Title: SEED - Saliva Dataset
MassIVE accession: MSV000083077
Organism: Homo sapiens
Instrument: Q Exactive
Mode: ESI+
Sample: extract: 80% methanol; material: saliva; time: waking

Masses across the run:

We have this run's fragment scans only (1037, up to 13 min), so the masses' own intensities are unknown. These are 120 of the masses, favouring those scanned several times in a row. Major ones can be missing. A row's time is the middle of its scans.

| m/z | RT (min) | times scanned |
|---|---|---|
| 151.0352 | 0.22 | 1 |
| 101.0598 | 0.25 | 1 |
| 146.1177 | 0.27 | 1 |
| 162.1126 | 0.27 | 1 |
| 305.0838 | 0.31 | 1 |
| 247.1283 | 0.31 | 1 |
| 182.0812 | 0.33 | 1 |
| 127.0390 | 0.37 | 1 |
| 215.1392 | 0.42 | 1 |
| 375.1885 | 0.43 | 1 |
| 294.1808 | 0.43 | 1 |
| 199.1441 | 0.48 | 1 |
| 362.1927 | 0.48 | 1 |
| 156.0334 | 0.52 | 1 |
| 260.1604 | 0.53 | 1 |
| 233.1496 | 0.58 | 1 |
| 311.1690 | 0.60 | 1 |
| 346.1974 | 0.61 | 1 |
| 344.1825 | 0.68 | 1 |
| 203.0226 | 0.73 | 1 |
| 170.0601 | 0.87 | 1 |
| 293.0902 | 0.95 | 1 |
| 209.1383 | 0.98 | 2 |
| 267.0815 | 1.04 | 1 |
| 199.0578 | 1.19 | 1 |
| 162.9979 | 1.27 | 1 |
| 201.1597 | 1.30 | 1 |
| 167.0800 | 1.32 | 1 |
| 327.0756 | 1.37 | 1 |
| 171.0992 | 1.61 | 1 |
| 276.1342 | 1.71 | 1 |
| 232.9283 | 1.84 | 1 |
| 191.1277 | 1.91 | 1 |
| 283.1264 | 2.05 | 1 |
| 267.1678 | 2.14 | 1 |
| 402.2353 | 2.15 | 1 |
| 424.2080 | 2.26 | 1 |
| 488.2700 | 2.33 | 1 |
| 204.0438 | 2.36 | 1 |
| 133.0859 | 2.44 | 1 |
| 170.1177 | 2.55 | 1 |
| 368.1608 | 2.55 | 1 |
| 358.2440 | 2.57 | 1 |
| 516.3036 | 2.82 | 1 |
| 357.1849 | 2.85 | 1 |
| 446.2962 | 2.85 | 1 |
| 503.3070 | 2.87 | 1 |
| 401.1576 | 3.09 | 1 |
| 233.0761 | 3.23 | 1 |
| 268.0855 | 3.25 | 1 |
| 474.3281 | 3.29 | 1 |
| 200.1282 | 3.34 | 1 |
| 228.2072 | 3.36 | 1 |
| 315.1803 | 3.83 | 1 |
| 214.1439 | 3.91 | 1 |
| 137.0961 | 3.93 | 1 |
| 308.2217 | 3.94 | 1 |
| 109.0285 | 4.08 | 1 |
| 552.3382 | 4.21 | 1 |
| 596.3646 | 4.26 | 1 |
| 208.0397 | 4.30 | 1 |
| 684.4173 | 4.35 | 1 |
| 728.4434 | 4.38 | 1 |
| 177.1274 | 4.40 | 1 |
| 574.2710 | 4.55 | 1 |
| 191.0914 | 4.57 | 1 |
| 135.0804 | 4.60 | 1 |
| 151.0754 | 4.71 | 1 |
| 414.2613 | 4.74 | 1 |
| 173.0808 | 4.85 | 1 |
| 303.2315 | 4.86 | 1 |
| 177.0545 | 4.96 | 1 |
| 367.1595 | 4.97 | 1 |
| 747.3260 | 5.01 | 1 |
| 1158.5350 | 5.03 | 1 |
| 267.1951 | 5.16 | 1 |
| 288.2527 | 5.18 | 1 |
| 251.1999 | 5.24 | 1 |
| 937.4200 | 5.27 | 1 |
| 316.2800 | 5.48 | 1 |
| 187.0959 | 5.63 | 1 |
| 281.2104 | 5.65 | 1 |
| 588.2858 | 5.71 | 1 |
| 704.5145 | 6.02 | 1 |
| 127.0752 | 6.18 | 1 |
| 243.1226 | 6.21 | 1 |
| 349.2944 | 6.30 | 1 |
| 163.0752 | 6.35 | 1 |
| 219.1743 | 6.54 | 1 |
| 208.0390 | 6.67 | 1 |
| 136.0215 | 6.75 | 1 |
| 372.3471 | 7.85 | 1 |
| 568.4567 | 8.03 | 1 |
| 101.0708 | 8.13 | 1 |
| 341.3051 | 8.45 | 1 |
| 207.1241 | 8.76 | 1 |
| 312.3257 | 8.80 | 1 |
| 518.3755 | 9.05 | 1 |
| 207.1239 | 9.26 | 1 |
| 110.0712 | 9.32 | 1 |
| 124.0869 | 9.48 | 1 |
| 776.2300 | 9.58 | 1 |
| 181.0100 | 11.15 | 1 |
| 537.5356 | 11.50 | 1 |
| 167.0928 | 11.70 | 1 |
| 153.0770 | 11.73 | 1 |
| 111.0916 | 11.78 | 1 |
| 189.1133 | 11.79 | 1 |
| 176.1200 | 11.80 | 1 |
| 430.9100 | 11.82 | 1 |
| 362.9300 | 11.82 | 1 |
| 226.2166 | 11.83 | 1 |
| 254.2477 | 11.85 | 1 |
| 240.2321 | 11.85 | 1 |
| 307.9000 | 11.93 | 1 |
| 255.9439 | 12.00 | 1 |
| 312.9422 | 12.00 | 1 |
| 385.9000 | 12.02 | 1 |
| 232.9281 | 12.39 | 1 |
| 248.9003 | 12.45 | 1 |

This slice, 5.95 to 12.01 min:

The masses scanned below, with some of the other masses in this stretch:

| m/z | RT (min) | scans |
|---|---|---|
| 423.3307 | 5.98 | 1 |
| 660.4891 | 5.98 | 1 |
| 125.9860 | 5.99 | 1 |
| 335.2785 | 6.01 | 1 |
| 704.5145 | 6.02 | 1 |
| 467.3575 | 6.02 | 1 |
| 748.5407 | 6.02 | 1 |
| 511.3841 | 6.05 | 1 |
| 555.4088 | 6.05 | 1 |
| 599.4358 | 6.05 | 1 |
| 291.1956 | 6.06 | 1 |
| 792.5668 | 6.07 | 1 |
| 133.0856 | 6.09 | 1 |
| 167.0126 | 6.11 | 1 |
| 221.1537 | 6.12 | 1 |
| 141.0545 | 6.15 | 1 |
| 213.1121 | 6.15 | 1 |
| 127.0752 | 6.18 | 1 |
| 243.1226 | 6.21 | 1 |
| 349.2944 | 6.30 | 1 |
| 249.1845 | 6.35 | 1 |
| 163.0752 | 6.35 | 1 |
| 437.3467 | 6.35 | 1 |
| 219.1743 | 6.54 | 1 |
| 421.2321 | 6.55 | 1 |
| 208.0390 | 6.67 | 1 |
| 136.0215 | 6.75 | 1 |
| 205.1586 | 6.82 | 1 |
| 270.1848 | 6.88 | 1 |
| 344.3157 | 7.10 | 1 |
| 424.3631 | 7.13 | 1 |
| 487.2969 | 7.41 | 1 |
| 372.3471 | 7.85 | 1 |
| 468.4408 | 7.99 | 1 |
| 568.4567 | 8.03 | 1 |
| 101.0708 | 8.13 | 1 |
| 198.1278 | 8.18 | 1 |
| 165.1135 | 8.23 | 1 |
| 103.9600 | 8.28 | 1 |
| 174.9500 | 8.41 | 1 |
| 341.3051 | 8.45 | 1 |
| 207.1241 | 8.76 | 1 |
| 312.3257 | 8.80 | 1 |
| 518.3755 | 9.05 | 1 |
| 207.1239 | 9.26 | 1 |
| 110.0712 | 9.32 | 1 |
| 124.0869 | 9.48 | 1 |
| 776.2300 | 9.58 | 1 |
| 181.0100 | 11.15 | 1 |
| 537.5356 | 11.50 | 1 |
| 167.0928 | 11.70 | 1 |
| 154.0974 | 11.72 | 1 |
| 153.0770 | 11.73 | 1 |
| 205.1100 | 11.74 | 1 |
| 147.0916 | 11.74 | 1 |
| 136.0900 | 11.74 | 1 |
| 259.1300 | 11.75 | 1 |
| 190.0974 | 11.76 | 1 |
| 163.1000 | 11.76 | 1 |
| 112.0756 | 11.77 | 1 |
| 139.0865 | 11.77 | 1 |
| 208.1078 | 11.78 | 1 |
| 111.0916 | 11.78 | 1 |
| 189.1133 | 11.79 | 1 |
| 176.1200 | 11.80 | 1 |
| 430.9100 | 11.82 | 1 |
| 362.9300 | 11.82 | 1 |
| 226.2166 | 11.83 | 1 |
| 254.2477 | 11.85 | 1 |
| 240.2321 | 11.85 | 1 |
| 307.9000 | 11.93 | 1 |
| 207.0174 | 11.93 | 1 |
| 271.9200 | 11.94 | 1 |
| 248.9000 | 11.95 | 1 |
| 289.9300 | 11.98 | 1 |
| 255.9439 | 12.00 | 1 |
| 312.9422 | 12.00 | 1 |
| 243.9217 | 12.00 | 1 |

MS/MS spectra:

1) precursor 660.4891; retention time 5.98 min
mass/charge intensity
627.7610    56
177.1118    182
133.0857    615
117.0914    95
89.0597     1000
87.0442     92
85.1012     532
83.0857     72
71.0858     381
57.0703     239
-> [M+NH4]+ of C32H66O12; a weak lead is CCCCCCCCCCOCCOCCOCCOCCOCCOCCOCCOCCOCCOCCOCCO or something close to it. Confidence 0.60. Class: Organooxygen compounds.
Annotated peaks: 57.0703 C4H9+; 71.0858 C5H11+; 83.0857 C6H11+; 85.1012 C6H13+; 87.0442 C4H7O2+; 89.0597 C4H9O2+; 117.0914 C6H13O2+; 133.0857 C6H13O3+; 177.1118 C8H17O4+

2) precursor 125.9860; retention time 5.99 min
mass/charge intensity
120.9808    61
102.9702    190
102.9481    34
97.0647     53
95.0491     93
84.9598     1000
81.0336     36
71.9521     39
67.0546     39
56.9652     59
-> Likely calcium adduct ion: CaC3H4NO2+. Confidence 0.65.

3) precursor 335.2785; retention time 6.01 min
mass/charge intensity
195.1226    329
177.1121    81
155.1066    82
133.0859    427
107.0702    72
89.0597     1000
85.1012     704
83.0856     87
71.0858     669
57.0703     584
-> [M+H]+ of C18H38O5; a weak lead is 2-[2-[2-(2-decoxyethoxy)ethoxy]ethoxy]ethanol, CCCCCCCCCCOCCOCCOCCOCCO or something close to it. Confidence 0.69. Class: Organooxygen compounds.
Annotated peaks: 57.0703 C4H9+; 71.0858 C5H11+; 83.0856 C6H11+; 85.1012 C6H13+; 107.0702 C4H11O3+; 155.1066 C9H15O2+; 195.1226 C8H19O5+

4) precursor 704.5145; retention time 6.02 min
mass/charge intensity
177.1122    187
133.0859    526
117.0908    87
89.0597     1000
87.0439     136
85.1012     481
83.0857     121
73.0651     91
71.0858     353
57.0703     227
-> [M+NH4]+ of C34H70O13; a weak lead is CCCCCCCCCCOCCOCCOCCOCCOCCOCCOCCOCCOCCOCCOCCOCCO or something close to it. Confidence 0.58. Class: Organooxygen compounds.
Annotated peaks: 57.0703 C4H9+; 71.0858 C5H11+; 73.0651 C4H9O+; 83.0857 C6H11+; 85.1012 C6H13+; 87.0439 C4H7O2+; 89.0597 C4H9O2+; 117.0908 C6H13O2+; 133.0859 C6H13O3+; 177.1122 C8H17O4+

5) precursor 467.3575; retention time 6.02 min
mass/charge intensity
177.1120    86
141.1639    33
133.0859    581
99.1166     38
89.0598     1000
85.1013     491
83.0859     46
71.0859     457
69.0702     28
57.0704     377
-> [M+H]+ of C24H50O8; a weak lead is CCCCCCCCCCOCCOCCOCCOCCOCCOCCOCCO or something close to it. Confidence 0.56. Class: Organooxygen compounds.
Annotated peaks: 57.0704 C4H9+; 71.0859 C5H11+; 83.0859 C6H11+; 85.1013 C6H13+; 89.0598 C4H9O2+; 133.0859 C6H13O3+; 177.1120 C8H17O4+

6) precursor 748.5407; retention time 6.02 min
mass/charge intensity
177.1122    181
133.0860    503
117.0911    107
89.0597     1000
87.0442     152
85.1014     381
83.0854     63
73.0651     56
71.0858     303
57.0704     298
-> [M+NH4]+ of C36H74O14; a weak lead is CCCCCCCCCCOCCOCCOCCOCCOCCOCCOCCOCCOCCOCCOCCOCCOCCO or something close to it. Confidence 0.61. Class: Organooxygen compounds.
Annotated peaks: 57.0704 C4H9+; 71.0858 C5H11+; 73.0651 C4H9O+; 83.0854 C6H11+; 85.1014 C6H13+; 87.0442 C4H7O2+; 89.0597 C4H9O2+; 117.0911 C6H13O2+; 133.0860 C6H13O3+; 177.1122 C8H17O4+

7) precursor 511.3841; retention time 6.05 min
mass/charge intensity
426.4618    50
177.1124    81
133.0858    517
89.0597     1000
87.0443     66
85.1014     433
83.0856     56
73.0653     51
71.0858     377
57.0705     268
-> [M+H]+ of C26H54O9; a weak lead is CCCCCCCCCCOCCOCCOCCOCCOCCOCCOCCOCCO or something close to it. Confidence 0.61. Class: Organooxygen compounds.
Annotated peaks: 57.0705 C4H9+; 71.0858 C5H11+; 73.0653 C4H9O+; 83.0856 C6H11+; 85.1014 C6H13+; 87.0443 C4H7O2+; 89.0597 C4H9O2+; 133.0858 C6H13O3+; 177.1124 C8H17O4+

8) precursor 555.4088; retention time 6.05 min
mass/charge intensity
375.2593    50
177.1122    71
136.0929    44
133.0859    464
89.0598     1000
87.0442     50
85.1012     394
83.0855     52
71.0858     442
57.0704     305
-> [M+H]+ of C28H58O10; a weak lead is CCCCCCCCCCOCCOCCOCCOCCOCCOCCOCCOCCOCCO or something close to it. Confidence 0.52. Class: Organooxygen compounds.
Annotated peaks: 57.0704 C4H9+; 71.0858 C5H11+; 83.0855 C6H11+; 85.1012 C6H13+; 87.0442 C4H7O2+; 89.0598 C4H9O2+; 133.0859 C6H13O3+; 177.1122 C8H17O4+

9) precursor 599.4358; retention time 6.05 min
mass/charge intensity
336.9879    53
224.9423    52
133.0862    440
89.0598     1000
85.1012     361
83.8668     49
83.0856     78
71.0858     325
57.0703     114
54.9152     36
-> [M+H]+ of C30H62O11; a weak lead is CCCCCCCCCCOCCOCCOCCOCCOCCOCCOCCOCCOCCOCCO or something close to it. Confidence 0.59. Class: Organooxygen compounds.
Annotated peaks: 57.0703 C4H9+; 71.0858 C5H11+; 83.0856 C6H11+; 85.1012 C6H13+; 89.0598 C4H9O2+; 133.0862 C6H13O3+

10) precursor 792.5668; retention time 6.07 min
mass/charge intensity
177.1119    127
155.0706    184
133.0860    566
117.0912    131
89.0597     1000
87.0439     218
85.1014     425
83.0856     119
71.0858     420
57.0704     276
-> [M+NH4]+ of C38H78O15; a weak lead is CCCCCCCCCCOCCOCCOCCOCCOCCOCCOCCOCCOCCOCCOCCOCCOCCOCCO or something close to it. Confidence 0.70.
Annotated peaks: 57.0704 C4H9+; 71.0858 C5H11+; 83.0856 C6H11+; 85.1014 C6H13+; 87.0439 C4H7O2+; 89.0597 C4H9O2+; 117.0912 C6H13O2+; 133.0860 C6H13O3+; 155.0706 C8H11O3+; 177.1119 C8H17O4+

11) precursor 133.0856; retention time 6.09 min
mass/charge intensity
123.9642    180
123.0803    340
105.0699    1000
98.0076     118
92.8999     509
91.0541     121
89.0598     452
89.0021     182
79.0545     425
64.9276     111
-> Ion formula C6H13O3+; adduct and structure open. Another ion of the same compound would help confirm this.

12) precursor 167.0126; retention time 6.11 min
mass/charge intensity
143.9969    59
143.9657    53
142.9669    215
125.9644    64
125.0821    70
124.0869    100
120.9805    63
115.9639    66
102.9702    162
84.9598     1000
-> Likely inorganic or metal-containing ion. Confidence 0.80.

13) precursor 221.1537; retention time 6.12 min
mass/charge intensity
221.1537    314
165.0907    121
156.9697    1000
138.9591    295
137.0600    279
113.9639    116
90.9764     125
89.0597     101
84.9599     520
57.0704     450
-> Ion formula probably C14H21O2+. Much of the strong signal is not assigned to this ion.

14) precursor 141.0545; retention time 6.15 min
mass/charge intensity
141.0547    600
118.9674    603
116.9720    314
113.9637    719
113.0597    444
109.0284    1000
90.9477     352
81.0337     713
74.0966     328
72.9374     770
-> Ion formula probably C7H9O3+. A better scan would help confirm this. Much of the strong signal is not assigned to this ion.

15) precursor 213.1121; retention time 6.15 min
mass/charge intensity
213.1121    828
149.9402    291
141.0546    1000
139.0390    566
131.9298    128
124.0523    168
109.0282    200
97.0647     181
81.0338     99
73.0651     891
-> Ion C11H17O4+, likely [M+H]+ of C11H16O4; structure open. Confidence 0.85.
Annotated peaks: 73.0651 C4H9O+; 81.0338 C5H5O+; 97.0647 C6H9O+; 109.0282 C6H5O2+; 124.0523 C7H8O2+•; 139.0390 C7H7O3+; 141.0546 C7H9O3+; 213.1121 C11H17O4+ precursor

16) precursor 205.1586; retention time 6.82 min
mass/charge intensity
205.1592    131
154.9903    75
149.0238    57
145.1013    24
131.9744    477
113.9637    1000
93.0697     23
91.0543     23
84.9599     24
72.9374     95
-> Ion formula C14H21O+; adduct and structure open. Much of the strong signal is not assigned to this ion.

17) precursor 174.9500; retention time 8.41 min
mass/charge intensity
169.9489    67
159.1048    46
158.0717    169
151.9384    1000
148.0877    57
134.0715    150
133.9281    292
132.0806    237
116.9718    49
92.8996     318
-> Likely inorganic or metal-containing ion. Confidence 0.80.

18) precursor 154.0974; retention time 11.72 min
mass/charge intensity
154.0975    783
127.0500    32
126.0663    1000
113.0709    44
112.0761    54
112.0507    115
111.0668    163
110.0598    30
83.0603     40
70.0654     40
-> Ion C7H12N3O+, likely [M+H]+ of C7H11N3O; structure open. Confidence 0.76.
Annotated peaks: 70.0654 C4H8N+; 83.0603 C4H7N2+; 112.0507 C4H6N3O+; 112.0761 C6H10NO+; 113.0709 C5H9N2O+; 126.0663 C5H8N3O+; 154.0975 C7H12N3O+ precursor
Possible structures for C7H11N3O [M+H]+ (probability): 4-ethoxy-6-methylpyrimidin-2-amine, CCOc1cc(C)nc(N)n1 (11%); other (89%)

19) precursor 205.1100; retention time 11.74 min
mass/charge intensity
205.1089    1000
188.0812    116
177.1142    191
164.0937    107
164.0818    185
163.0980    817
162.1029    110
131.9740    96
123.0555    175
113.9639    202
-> Neutral losses: CO to 177.1142. By mass alone: 163.0980 C8H11N4+, 123.0555 C6H7N2O+. No formula scored well. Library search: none.

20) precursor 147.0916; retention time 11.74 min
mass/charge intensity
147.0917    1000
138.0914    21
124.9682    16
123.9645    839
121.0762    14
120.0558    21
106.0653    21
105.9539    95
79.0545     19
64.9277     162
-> Likely inorganic or metal-containing ion. Confidence 0.80.

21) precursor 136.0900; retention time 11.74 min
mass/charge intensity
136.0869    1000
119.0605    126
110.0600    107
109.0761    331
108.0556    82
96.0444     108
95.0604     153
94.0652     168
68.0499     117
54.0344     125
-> No formula scored well. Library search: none.

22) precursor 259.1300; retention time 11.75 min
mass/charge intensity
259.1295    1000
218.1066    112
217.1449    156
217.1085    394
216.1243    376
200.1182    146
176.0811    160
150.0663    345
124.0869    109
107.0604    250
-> Ion C12H15N6O+, likely [M+H]+ of C12H14N6O; structure open. A better scan would help confirm this. Confidence 0.74.
Annotated peaks: 107.0604 C6H7N2+; 124.0869 C6H10N3+; 150.0663 C7H8N3O+; 176.0811 C9H10N3O+; 216.1243 C11H14N5+; 217.1085 C11H13N4O+; 259.1295 C12H15N6O+ precursor

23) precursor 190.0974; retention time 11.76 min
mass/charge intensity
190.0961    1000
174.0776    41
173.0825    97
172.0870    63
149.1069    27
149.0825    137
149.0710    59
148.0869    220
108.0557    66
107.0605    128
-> Ion C10H12N3O+, likely [M+H]+ of C10H11N3O; structure open. Confidence 0.78.
Annotated peaks: 107.0605 C6H7N2+; 108.0557 C5H6N3+; 148.0869 C8H10N3+; 149.0710 C8H9N2O+; 172.0870 C10H10N3+; 190.0961 C10H12N3O+ precursor
Possible structures for C10H11N3O [M+H]+ (probability): Cc1cc(C)n2c(=O)cc(C)nc2n1 (in silico) (10%); other (90%)

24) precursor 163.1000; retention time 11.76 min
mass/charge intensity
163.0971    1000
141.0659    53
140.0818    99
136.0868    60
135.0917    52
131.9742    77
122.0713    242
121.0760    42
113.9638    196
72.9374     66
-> No formula scored well. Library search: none.

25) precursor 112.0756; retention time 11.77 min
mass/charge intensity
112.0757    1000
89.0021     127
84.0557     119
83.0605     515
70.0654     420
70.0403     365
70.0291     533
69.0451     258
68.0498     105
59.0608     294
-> Ion C6H10NO+, likely [M+H]+ of C6H9NO; structure open.

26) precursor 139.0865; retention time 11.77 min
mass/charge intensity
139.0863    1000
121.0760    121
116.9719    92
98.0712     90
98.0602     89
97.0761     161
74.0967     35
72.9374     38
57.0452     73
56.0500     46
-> Ion formula probably C7H11N2O+. Confidence 0.81.
Annotated peaks: 56.0500 C3H6N+; 57.0452 C2H5N2+; 97.0761 C5H9N2+; 98.0602 C5H8NO+; 121.0760 C7H9N2+; 139.0863 C7H11N2O+ precursor

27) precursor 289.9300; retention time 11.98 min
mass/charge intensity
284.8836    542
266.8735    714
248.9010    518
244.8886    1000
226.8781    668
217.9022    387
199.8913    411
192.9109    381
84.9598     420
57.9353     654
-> Likely inorganic or metal-containing ion. Confidence 0.80.

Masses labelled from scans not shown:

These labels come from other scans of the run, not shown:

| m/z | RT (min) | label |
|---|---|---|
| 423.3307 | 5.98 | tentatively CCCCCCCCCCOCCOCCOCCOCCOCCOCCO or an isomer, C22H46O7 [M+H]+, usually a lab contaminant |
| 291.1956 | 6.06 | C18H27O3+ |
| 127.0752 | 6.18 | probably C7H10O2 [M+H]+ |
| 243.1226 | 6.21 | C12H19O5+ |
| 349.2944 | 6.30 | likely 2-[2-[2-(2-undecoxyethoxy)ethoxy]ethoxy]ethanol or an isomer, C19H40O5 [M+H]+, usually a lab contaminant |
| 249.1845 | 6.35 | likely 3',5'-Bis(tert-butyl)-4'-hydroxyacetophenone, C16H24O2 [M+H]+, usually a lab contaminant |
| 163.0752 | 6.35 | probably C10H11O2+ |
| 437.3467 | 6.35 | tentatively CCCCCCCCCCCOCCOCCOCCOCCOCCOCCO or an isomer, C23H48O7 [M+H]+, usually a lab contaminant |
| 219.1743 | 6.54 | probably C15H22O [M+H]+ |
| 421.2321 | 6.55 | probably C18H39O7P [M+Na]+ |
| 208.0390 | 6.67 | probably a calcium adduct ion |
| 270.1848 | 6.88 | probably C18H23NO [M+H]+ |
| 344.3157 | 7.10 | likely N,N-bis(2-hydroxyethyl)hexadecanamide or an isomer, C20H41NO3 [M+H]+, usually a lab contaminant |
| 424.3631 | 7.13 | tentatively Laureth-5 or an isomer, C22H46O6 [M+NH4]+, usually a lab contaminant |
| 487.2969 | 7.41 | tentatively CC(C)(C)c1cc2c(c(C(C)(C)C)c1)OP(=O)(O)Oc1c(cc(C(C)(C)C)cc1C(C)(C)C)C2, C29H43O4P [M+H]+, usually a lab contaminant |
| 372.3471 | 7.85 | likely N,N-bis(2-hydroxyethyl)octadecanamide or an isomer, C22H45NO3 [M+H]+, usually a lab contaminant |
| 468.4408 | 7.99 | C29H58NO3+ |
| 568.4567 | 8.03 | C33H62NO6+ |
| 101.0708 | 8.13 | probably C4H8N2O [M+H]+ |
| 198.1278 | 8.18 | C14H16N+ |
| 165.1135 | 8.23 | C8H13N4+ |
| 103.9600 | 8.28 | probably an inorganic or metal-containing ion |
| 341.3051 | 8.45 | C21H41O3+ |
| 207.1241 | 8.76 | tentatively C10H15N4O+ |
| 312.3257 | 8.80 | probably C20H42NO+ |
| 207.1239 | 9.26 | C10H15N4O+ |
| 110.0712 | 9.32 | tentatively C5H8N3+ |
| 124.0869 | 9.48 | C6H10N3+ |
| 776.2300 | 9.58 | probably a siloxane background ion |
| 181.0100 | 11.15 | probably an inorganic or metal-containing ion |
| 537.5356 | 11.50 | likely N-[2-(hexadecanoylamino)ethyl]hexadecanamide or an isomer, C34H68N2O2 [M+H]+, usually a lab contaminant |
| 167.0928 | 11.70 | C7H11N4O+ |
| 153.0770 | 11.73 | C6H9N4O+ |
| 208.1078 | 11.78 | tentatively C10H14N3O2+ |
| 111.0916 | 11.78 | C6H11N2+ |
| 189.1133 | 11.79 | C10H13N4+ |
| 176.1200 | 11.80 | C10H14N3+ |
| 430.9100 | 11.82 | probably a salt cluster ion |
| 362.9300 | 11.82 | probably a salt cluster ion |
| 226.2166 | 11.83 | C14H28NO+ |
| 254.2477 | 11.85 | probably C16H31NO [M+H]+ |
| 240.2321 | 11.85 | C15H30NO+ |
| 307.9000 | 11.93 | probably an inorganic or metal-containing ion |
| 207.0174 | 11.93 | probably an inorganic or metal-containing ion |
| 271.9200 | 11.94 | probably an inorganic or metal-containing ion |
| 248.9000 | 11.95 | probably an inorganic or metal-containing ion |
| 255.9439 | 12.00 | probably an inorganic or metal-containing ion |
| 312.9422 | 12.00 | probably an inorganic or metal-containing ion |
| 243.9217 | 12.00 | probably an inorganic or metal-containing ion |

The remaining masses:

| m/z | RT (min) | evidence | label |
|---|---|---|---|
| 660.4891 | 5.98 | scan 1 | tentatively CCCCCCCCCCOCCOCCOCCOCCOCCOCCOCCOCCOCCOCCOCCO or an isomer, C32H66O12 [M+NH4]+, usually a lab contaminant |
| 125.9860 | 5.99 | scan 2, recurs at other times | probably a calcium adduct ion (perhaps background, or a peak's tail) |
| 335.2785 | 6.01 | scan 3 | tentatively 2-[2-[2-(2-decoxyethoxy)ethoxy]ethoxy]ethanol or an isomer, C18H38O5 [M+H]+, usually a lab contaminant |
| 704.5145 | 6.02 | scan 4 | tentatively CCCCCCCCCCOCCOCCOCCOCCOCCOCCOCCOCCOCCOCCOCCOCCO or an isomer, C34H70O13 [M+NH4]+, usually a lab contaminant |
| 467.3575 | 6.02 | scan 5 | tentatively CCCCCCCCCCOCCOCCOCCOCCOCCOCCOCCO or an isomer, C24H50O8 [M+H]+, usually a lab contaminant |
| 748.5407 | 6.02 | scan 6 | tentatively CCCCCCCCCCOCCOCCOCCOCCOCCOCCOCCOCCOCCOCCOCCOCCOCCO or an isomer, C36H74O14 [M+NH4]+, usually a lab contaminant |
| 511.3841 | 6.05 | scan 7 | tentatively CCCCCCCCCCOCCOCCOCCOCCOCCOCCOCCOCCO or an isomer, C26H54O9 [M+H]+, usually a lab contaminant |
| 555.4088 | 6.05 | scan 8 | tentatively CCCCCCCCCCOCCOCCOCCOCCOCCOCCOCCOCCOCCO or an isomer, C28H58O10 [M+H]+, usually a lab contaminant |
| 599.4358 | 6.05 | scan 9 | tentatively CCCCCCCCCCOCCOCCOCCOCCOCCOCCOCCOCCOCCOCCO or an isomer, C30H62O11 [M+H]+, usually a lab contaminant |
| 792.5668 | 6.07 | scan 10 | tentatively CCCCCCCCCCOCCOCCOCCOCCOCCOCCOCCOCCOCCOCCOCCOCCOCCOCCO or an isomer, C38H78O15 [M+NH4]+, usually a lab contaminant |
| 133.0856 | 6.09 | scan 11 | probably C6H13O3+ |
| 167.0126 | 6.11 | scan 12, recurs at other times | probably an inorganic or metal-containing ion (perhaps background, or a peak's tail) |
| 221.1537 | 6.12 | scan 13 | tentatively C14H21O2+ (the spectrum may be mixed) |
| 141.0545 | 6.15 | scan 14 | tentatively C7H9O3+ (the spectrum may be mixed) |
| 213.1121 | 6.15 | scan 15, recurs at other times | probably C11H16O4 [M+H]+ (perhaps background, or a peak's tail) |
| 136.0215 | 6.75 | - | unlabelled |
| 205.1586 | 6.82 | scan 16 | probably C14H21O+ (the spectrum may be mixed) |
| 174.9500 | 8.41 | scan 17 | probably an inorganic or metal-containing ion |
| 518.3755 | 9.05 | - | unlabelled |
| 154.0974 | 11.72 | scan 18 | probably C7H11N3O [M+H]+ |
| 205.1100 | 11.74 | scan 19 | unlabelled |
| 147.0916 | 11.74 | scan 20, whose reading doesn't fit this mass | unlabelled |
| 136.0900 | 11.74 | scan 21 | unlabelled |
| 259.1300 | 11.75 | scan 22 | probably C12H14N6O [M+H]+ |
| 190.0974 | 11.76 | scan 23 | probably C10H11N3O [M+H]+ |
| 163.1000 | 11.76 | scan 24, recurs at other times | unlabelled (perhaps background, or a peak's tail) |
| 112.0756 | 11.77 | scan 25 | probably C6H9NO [M+H]+ |
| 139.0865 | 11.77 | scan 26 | tentatively C7H11N2O+ |
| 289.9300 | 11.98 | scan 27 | probably an inorganic or metal-containing ion |